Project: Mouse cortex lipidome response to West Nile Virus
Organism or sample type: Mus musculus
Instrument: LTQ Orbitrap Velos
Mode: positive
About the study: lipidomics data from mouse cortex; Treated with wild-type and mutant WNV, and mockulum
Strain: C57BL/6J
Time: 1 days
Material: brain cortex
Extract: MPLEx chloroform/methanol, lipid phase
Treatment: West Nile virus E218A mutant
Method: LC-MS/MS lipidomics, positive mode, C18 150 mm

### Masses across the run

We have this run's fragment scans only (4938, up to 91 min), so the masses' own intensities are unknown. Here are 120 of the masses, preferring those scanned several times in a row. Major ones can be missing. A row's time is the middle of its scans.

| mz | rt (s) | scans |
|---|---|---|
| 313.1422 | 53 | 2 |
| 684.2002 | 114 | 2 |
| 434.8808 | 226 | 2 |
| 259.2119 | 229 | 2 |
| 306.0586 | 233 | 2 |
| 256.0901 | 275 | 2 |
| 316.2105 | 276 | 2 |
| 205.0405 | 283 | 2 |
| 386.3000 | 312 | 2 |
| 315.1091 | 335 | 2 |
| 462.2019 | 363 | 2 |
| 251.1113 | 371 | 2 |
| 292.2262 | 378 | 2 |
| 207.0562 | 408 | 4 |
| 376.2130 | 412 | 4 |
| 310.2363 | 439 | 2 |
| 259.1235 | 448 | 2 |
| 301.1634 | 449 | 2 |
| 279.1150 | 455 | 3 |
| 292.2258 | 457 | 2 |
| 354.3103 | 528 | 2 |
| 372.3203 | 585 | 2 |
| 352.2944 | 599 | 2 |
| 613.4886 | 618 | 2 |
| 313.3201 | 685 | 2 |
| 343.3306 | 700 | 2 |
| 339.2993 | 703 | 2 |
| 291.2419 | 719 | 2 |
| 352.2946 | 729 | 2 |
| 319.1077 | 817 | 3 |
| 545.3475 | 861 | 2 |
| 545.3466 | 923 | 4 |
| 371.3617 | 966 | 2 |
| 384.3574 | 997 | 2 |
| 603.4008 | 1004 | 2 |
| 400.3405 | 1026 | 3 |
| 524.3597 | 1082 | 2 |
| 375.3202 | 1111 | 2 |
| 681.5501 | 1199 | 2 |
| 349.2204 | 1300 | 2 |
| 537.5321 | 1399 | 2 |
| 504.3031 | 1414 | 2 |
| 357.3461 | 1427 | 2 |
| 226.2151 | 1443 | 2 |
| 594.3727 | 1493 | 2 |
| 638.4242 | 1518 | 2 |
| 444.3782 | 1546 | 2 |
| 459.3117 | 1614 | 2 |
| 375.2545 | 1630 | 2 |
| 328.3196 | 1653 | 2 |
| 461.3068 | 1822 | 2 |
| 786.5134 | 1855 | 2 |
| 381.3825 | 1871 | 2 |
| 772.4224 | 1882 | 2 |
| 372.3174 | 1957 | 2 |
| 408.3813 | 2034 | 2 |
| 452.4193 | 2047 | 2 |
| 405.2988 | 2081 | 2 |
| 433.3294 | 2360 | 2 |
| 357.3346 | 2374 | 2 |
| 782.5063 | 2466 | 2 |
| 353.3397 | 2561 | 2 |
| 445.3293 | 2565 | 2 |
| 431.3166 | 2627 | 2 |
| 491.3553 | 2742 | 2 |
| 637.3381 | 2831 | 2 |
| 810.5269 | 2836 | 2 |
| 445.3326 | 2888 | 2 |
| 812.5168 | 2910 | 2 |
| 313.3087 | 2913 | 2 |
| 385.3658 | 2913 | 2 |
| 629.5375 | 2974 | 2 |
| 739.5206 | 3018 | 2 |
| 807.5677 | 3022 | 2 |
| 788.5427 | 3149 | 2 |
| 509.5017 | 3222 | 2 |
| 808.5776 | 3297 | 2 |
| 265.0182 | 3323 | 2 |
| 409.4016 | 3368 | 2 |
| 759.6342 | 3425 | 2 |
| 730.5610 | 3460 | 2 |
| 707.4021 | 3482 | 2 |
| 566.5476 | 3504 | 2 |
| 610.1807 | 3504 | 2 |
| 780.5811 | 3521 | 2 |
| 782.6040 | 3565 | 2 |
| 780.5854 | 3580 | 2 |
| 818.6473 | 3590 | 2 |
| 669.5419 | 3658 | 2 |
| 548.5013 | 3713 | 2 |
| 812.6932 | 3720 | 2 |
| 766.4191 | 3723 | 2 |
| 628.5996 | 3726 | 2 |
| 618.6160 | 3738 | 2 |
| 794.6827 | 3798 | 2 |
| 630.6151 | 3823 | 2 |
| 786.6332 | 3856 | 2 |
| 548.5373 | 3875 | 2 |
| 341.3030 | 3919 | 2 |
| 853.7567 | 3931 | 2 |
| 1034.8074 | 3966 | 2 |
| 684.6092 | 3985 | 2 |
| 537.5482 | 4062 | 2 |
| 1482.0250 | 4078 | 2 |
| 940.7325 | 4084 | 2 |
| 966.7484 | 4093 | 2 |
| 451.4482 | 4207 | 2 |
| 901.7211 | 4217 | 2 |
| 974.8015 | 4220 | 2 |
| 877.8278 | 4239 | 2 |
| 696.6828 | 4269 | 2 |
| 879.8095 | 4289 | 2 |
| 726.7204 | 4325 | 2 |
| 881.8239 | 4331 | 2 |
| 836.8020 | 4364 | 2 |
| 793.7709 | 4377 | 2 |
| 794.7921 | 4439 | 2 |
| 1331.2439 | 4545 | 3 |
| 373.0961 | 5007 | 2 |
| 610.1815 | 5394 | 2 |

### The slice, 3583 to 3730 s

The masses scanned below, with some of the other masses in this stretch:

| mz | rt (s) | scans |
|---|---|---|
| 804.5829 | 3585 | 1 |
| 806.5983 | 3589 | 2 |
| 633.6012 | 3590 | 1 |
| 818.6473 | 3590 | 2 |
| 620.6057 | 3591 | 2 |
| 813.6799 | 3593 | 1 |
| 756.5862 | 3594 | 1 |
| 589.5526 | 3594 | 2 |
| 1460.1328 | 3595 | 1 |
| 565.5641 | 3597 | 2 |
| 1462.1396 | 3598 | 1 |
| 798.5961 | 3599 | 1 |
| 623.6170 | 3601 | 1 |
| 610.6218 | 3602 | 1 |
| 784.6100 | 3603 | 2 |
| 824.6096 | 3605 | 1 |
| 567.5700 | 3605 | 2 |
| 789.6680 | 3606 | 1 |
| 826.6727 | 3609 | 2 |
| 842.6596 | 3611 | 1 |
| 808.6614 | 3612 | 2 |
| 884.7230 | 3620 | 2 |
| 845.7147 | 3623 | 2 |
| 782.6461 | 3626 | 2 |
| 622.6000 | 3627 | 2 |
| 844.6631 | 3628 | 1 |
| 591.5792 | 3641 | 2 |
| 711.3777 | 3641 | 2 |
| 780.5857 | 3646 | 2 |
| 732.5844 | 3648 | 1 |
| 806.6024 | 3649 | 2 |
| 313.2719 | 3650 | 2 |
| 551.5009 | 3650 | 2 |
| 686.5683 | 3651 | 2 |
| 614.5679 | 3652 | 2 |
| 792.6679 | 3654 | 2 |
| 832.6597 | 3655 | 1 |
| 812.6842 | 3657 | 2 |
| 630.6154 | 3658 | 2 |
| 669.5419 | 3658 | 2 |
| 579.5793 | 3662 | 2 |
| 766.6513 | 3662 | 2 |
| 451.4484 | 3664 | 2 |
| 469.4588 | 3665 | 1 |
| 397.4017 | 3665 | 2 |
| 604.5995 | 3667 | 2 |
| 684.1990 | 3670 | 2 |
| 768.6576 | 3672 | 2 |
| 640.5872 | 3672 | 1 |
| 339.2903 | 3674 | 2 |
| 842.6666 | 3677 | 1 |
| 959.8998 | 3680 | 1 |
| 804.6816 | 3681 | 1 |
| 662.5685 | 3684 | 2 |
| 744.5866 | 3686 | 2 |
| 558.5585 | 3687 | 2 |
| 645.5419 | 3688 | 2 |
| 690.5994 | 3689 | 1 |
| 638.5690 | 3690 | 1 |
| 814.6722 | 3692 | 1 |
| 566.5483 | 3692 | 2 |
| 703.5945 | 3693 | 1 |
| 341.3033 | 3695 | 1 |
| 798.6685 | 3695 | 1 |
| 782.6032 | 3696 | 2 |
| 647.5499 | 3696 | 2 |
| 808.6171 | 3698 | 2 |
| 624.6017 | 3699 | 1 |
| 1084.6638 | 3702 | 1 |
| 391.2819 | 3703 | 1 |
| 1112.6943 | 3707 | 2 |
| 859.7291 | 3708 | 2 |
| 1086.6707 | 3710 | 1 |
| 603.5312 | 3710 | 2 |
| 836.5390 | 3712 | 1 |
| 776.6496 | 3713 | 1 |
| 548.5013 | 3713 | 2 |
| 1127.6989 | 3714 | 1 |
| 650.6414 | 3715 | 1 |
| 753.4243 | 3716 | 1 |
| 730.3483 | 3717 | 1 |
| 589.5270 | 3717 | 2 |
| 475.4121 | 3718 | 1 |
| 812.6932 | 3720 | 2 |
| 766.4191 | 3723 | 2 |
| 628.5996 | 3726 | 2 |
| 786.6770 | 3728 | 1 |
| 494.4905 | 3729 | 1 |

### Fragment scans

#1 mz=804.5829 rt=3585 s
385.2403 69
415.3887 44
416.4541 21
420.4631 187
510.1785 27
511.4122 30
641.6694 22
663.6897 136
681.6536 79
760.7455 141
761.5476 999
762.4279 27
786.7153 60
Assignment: Best ion formula, uncertain: C47H83NO7P+. Estimated probability 0.85. Class: Glycerophospholipids. This scan alone may not settle the call.
Annotated peaks: 761.5476: C45H78O7P+ (loss of C2H5N)

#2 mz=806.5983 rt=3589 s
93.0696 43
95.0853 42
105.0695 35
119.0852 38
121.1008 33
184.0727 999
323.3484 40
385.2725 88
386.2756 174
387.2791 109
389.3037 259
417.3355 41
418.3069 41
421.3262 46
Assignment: Best ion formula, uncertain: C47H85NO7P+. Estimated probability 0.69.
Annotated peaks: 418.3069: C22H45NO4P+; 417.3355: C27H45O3+; 389.3037: C25H41O3+; 184.0727: C5H15NO4P+; 95.0853: C7H11+; 93.0696: C7H9+

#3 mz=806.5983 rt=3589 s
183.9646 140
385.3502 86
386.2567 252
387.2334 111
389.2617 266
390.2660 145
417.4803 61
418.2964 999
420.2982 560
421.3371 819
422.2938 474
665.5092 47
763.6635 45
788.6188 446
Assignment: Best ion formula, uncertain: C47H85NO7P+. This scan alone may not settle the call. Estimated probability 0.78.
Annotated peaks: 418.2964: C25H40NO4+; 183.9646: C2H3NO7P+

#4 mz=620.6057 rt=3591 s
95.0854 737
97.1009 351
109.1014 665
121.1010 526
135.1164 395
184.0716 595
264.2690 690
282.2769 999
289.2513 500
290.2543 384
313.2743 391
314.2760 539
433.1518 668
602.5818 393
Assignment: Small ions: 135.1164 C10H15+, 121.1010 C9H13+, 109.1014 C8H13+, 97.1009 C7H13+, 95.0854 C7H11+.

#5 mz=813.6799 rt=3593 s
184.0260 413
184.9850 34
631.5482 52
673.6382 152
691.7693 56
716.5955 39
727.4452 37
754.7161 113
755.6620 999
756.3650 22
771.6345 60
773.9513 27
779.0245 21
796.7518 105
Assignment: A weak lead: SM 42:2;O2, C47H93N2O6P, [M+H]+. This scan alone may not settle the call. Estimated probability 0.66.
Annotated peaks: 771.6345: C44H88N2O6P+ (loss of C3H6); 755.6620: C46H92O5P+ (loss of CH2N2O)

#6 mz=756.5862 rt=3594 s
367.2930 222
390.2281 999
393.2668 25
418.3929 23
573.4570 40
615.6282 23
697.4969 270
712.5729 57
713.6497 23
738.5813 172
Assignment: Ion formula C43H83NO7P+; adduct and structure open. This scan alone may not settle the call.

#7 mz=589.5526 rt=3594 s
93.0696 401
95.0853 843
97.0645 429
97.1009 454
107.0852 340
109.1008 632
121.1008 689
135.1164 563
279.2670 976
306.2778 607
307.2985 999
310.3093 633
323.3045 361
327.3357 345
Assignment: Best ion formula, uncertain: C39H73O3+. Estimated probability 0.59.
Annotated peaks: 307.2985: C21H39O+; 279.2670: C19H35O+; 135.1164: C10H15+; 121.1008: C9H13+; 109.1008: C8H13+; 107.0852: C8H11+; 97.1009: C7H13+; 97.0645: C6H9O+; 95.0853: C7H11+; 93.0696: C7H9+

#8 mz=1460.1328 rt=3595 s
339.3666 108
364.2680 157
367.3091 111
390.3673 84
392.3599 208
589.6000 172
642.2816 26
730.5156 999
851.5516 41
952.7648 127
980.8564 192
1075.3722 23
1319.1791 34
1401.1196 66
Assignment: Best ion formula, uncertain: C82H161N2O14P2+. This ion alone may not settle the call. Some main peaks are unassigned, so the spectrum may be mixed.

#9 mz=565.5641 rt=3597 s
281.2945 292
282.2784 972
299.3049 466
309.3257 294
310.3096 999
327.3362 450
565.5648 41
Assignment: [M+H]+ of C36H72N2O2; probably N-[2-(hexadecanoylamino)ethyl]octadecanamide, CCCCCCCCCCCCCCCCCC(=O)NCCNC(=O)CCCCCCCCCCCCCCC or a near isomer. Estimated probability 0.73. Class: Fatty Acyls.
Annotated peaks: 565.5648: precursor; 327.3362: C20H43N2O+; 310.3096: C20H40NO+; 309.3257: C20H41N2+; 299.3049: C18H39N2O+; 282.2784: C18H36NO+; 281.2945: C18H37N2+

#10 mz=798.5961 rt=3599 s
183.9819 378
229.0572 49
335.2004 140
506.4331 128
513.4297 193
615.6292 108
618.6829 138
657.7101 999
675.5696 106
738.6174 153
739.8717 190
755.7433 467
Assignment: Best ion formula, uncertain: C45H85NO8P+. This scan alone may not settle the call. Some main peaks are unassigned, so the spectrum may be mixed.

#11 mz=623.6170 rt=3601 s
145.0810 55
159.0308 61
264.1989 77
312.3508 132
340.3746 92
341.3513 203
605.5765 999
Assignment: Likely inorganic or metal-containing ion. This scan alone may not settle the call. Estimated probability 0.78.

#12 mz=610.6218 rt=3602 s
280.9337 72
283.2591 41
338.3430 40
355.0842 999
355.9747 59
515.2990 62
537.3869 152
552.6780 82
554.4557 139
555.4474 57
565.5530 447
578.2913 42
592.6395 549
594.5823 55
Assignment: Likely siloxane background ion. This scan alone may not settle the call. Estimated probability 0.93.

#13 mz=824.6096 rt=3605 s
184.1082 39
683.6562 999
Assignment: C47H87NO8P+; most likely C47H86NO8P as [M+H]+. No structure assigned. Estimated probability 0.90. Class: Glycerophospholipids. This scan alone may not settle the call.

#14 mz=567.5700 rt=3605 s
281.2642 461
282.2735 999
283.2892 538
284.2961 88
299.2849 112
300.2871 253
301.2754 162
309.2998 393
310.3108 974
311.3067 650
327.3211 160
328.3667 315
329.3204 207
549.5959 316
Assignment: Best ion formula, uncertain: C36H73N2O2+. What was isolated is the M+2 isotope of that ion.

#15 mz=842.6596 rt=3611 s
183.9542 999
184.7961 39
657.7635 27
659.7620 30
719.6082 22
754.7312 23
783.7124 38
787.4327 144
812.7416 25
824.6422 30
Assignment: Ion formula C48H93NO8P+; adduct and structure open. This scan alone may not settle the call. Estimated probability 0.95.

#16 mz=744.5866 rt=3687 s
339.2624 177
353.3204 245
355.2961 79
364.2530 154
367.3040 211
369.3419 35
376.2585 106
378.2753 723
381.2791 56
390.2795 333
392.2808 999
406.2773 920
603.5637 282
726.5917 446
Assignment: Best ion formula, uncertain: C42H83NO7P+. Estimated probability 0.71.
Annotated peaks: 390.2795: C27H36NO+; 381.2791: C26H37O2+; 378.2753: C19H41NO4P+; 376.2585: C19H39NO4P+; 353.3204: C26H41+

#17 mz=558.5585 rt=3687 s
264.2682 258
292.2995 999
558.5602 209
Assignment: C38H72NO+; most likely C38H75NO3 as [M+H-2H2O]+. No structure assigned. Estimated probability 0.79.
Annotated peaks: 558.5602: precursor; 292.2995: C20H38N+; 264.2682: C18H34N+

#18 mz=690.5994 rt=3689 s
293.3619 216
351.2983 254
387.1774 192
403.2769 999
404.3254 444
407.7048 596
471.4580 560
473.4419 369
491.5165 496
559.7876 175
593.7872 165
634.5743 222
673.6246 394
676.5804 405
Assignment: Best ion formula, uncertain: C43H80NO5+.

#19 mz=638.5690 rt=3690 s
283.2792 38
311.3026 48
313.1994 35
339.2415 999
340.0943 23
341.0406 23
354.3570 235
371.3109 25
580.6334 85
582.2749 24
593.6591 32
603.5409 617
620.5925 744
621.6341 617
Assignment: Best ion formula, uncertain: C39H76NO5+.

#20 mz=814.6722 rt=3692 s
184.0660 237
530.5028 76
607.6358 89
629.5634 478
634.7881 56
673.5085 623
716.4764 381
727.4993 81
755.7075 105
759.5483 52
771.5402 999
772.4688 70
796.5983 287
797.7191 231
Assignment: Best ion formula, uncertain: C47H92NO9+. This ion alone may not settle the call. Some main peaks are unassigned, so the spectrum may be mixed.

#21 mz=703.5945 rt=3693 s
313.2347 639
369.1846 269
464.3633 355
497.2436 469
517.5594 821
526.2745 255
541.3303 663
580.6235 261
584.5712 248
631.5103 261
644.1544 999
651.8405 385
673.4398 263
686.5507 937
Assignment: Best ion formula, uncertain: C43H79N2O5+. This ion alone may not settle the call.

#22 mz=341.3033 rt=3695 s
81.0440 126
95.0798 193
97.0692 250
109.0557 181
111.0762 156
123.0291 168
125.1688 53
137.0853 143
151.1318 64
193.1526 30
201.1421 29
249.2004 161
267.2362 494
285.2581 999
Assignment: Best ion formula, uncertain: C21H41O3+.

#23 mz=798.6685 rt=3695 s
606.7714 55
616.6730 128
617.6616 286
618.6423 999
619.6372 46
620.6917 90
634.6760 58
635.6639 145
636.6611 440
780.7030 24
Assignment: Ion formula C47H90NO8+; adduct and structure open. What was isolated is the M+2 isotope of that ion.

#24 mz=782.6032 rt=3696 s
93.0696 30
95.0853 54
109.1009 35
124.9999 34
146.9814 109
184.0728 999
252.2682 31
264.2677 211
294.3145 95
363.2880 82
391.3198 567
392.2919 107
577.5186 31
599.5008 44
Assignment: Best ion formula, uncertain: C45H85NO7P+. Estimated probability 0.77.
Annotated peaks: 599.5008: C39H67O4+; 391.3198: C25H43O3+; 363.2880: C23H39O3+; 294.3145: C20H40N+; 264.2677: C18H34N+; 184.0728: C5H15NO4P+; 95.0853: C7H11+

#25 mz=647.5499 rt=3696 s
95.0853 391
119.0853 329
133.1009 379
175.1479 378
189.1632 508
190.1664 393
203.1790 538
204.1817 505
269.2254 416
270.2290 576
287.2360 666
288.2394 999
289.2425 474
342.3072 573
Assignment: Small ions: 133.1009 C10H13+, 119.0853 C9H11+, 95.0853 C7H11+.

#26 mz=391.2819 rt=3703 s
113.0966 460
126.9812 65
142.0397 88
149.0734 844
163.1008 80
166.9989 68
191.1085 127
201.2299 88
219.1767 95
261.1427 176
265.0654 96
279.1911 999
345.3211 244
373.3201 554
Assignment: Best ion formula, uncertain: C24H39O4+. This scan alone may not settle the call. Some main peaks are unassigned, so the spectrum may be mixed.

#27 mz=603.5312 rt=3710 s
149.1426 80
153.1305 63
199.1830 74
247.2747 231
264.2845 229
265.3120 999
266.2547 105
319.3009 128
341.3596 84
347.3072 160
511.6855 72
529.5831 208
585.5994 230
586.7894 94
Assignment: Best ion formula, uncertain: C39H71O4+.

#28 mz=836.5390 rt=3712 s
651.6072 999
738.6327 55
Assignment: Ion formula C46H79NO10P+; adduct and structure open. Estimated probability 0.97. Class: Glycerophospholipids. This scan alone may not settle the call.
Annotated peaks: 651.6072: C45H79O2+

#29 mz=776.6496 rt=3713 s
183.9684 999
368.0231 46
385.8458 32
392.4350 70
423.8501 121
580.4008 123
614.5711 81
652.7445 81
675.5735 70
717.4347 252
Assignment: Best ion formula, uncertain: C44H91NO7P+. This scan alone may not settle the call.

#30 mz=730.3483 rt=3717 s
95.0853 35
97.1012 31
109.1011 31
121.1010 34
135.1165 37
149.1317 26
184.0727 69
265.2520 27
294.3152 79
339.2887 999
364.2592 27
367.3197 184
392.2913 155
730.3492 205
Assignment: Formula candidates: C31H56NO18+ 0.12.

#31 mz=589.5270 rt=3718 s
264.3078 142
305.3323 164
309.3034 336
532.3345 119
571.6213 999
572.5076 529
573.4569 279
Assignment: Best ion formula, uncertain: C37H69N2O3+. This ion alone may not settle the call.

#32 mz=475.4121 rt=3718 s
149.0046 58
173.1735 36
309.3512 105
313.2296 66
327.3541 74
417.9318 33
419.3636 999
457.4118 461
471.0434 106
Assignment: Ion formula C31H55O3+; adduct and structure open. This scan alone may not settle the call.

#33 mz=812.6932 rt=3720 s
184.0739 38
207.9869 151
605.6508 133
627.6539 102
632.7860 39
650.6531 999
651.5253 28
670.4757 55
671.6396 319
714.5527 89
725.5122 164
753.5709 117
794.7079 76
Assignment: Likely the lipid HexCer 42:1;O2 (C48H93NO8, [M+H]+). This scan alone may not settle the call. Estimated probability 0.88.

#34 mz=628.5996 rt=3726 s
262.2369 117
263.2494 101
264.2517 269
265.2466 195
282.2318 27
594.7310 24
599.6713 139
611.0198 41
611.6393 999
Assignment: Ion formula C42H78NO2+; adduct and structure open. This scan alone may not settle the call. Some main peaks are unassigned, so the spectrum may be mixed.

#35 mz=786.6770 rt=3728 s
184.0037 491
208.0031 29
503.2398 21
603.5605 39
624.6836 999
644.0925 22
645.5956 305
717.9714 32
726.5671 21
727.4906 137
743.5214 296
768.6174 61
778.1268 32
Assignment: Best ion formula, uncertain: C46H92NO8+. This scan alone may not settle the call.

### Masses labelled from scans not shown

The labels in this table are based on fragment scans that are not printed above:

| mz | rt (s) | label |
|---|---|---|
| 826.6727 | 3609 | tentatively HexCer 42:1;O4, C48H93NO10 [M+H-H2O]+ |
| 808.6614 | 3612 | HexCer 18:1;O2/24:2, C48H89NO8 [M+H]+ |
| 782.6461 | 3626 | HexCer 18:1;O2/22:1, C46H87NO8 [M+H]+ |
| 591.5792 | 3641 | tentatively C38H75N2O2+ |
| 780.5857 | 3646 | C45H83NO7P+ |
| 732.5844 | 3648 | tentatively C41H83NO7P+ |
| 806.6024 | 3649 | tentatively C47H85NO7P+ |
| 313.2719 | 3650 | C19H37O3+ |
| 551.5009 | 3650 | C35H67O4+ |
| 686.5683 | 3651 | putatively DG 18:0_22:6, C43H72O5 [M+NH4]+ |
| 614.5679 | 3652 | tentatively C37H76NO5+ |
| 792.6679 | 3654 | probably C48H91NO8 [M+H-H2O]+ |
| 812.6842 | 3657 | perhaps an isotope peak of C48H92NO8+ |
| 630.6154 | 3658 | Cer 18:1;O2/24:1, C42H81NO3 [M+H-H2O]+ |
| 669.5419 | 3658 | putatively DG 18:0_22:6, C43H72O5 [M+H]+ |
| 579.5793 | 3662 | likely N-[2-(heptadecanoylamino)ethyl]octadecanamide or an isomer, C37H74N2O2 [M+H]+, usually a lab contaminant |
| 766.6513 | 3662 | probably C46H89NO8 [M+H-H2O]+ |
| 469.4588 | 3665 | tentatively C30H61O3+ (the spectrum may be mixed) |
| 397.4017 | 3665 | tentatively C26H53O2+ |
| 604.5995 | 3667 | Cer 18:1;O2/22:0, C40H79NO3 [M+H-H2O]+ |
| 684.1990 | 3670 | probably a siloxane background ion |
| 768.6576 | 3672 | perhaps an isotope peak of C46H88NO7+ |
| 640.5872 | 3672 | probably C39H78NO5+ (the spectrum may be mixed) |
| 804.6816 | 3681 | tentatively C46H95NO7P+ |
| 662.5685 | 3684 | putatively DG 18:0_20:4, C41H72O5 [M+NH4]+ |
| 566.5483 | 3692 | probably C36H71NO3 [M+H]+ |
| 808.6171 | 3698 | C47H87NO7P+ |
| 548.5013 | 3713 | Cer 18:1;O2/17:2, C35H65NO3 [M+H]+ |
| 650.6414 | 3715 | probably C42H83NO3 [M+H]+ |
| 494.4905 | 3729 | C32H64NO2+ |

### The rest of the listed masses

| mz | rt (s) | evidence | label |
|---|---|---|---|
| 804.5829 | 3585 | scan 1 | tentatively C47H83NO7P+ |
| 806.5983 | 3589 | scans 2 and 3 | tentatively C47H85NO7P+ |
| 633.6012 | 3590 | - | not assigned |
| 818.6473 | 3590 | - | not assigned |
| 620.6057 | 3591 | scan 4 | not assigned |
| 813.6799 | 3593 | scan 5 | tentatively SM 42:2;O2, C47H93N2O6P [M+H]+ |
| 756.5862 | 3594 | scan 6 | probably C43H83NO7P+ |
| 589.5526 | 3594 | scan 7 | tentatively C39H73O3+ |
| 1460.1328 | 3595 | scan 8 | tentatively C82H161N2O14P2+ (the spectrum may be mixed) |
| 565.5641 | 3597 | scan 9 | likely N-[2-(hexadecanoylamino)ethyl]octadecanamide or an isomer, C36H72N2O2 [M+H]+, usually a lab contaminant |
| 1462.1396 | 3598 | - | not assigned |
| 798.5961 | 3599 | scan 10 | tentatively C45H85NO8P+ (the spectrum may be mixed) |
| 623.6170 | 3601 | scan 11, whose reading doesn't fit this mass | not assigned |
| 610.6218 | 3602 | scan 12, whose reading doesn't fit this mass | not assigned |
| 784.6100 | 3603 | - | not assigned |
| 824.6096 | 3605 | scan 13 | probably C47H86NO8P [M+H]+ |
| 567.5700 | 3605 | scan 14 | perhaps an isotope peak of C36H73N2O2+ |
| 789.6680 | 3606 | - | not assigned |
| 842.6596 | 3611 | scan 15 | probably C48H93NO8P+ |
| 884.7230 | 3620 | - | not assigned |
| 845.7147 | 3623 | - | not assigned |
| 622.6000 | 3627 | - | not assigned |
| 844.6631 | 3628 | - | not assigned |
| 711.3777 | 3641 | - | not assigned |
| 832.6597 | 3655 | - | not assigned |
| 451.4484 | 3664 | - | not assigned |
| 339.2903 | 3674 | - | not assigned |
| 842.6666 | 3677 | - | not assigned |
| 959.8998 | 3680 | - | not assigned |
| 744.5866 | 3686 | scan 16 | tentatively C42H83NO7P+ |
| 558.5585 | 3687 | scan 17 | probably C38H75NO3 [M+H-2H2O]+ |
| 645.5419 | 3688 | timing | probably [M+H]+ of the molecule that gives 662.5685 (putatively DG 18:0_20:4) |
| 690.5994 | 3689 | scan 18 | tentatively C43H80NO5+ |
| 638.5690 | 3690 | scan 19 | tentatively C39H76NO5+ |
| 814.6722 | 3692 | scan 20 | tentatively C47H92NO9+ (the spectrum may be mixed) |
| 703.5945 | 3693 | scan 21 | tentatively C43H79N2O5+ |
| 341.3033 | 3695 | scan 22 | tentatively C21H41O3+ |
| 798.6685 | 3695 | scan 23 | perhaps an isotope peak of C47H90NO8+ |
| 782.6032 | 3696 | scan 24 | tentatively C45H85NO7P+ |
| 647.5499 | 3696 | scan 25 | not assigned |
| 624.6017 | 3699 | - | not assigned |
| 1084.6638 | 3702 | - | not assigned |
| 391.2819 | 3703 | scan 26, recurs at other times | tentatively C24H39O4+ (the spectrum may be mixed) (perhaps background, or a peak's tail) |
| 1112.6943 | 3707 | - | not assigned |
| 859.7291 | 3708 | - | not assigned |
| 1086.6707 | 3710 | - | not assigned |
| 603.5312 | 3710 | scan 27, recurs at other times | tentatively C39H71O4+ (perhaps background, or a peak's tail) |
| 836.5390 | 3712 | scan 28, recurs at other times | probably C46H79NO10P+ (perhaps background, or a peak's tail) |
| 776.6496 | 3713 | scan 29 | tentatively C44H91NO7P+ |
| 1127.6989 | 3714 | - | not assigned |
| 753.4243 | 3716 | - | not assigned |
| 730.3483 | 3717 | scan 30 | not assigned |
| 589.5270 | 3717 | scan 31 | tentatively C37H69N2O3+ |
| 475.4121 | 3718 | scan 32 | probably C31H55O3+ |
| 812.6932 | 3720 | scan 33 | likely HexCer 42:1;O2, C48H93NO8 [M+H]+ |
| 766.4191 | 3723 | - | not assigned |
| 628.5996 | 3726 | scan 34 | probably C42H78NO2+ (the spectrum may be mixed) |
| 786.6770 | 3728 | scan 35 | tentatively C46H92NO8+ |

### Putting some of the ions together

- At 3684 s, 2 masses probably come from one molecule, putatively DG 18:0_20:4 (C41H72O5): 662.5685 [M+NH4]+ and 645.5419 [M+H]+.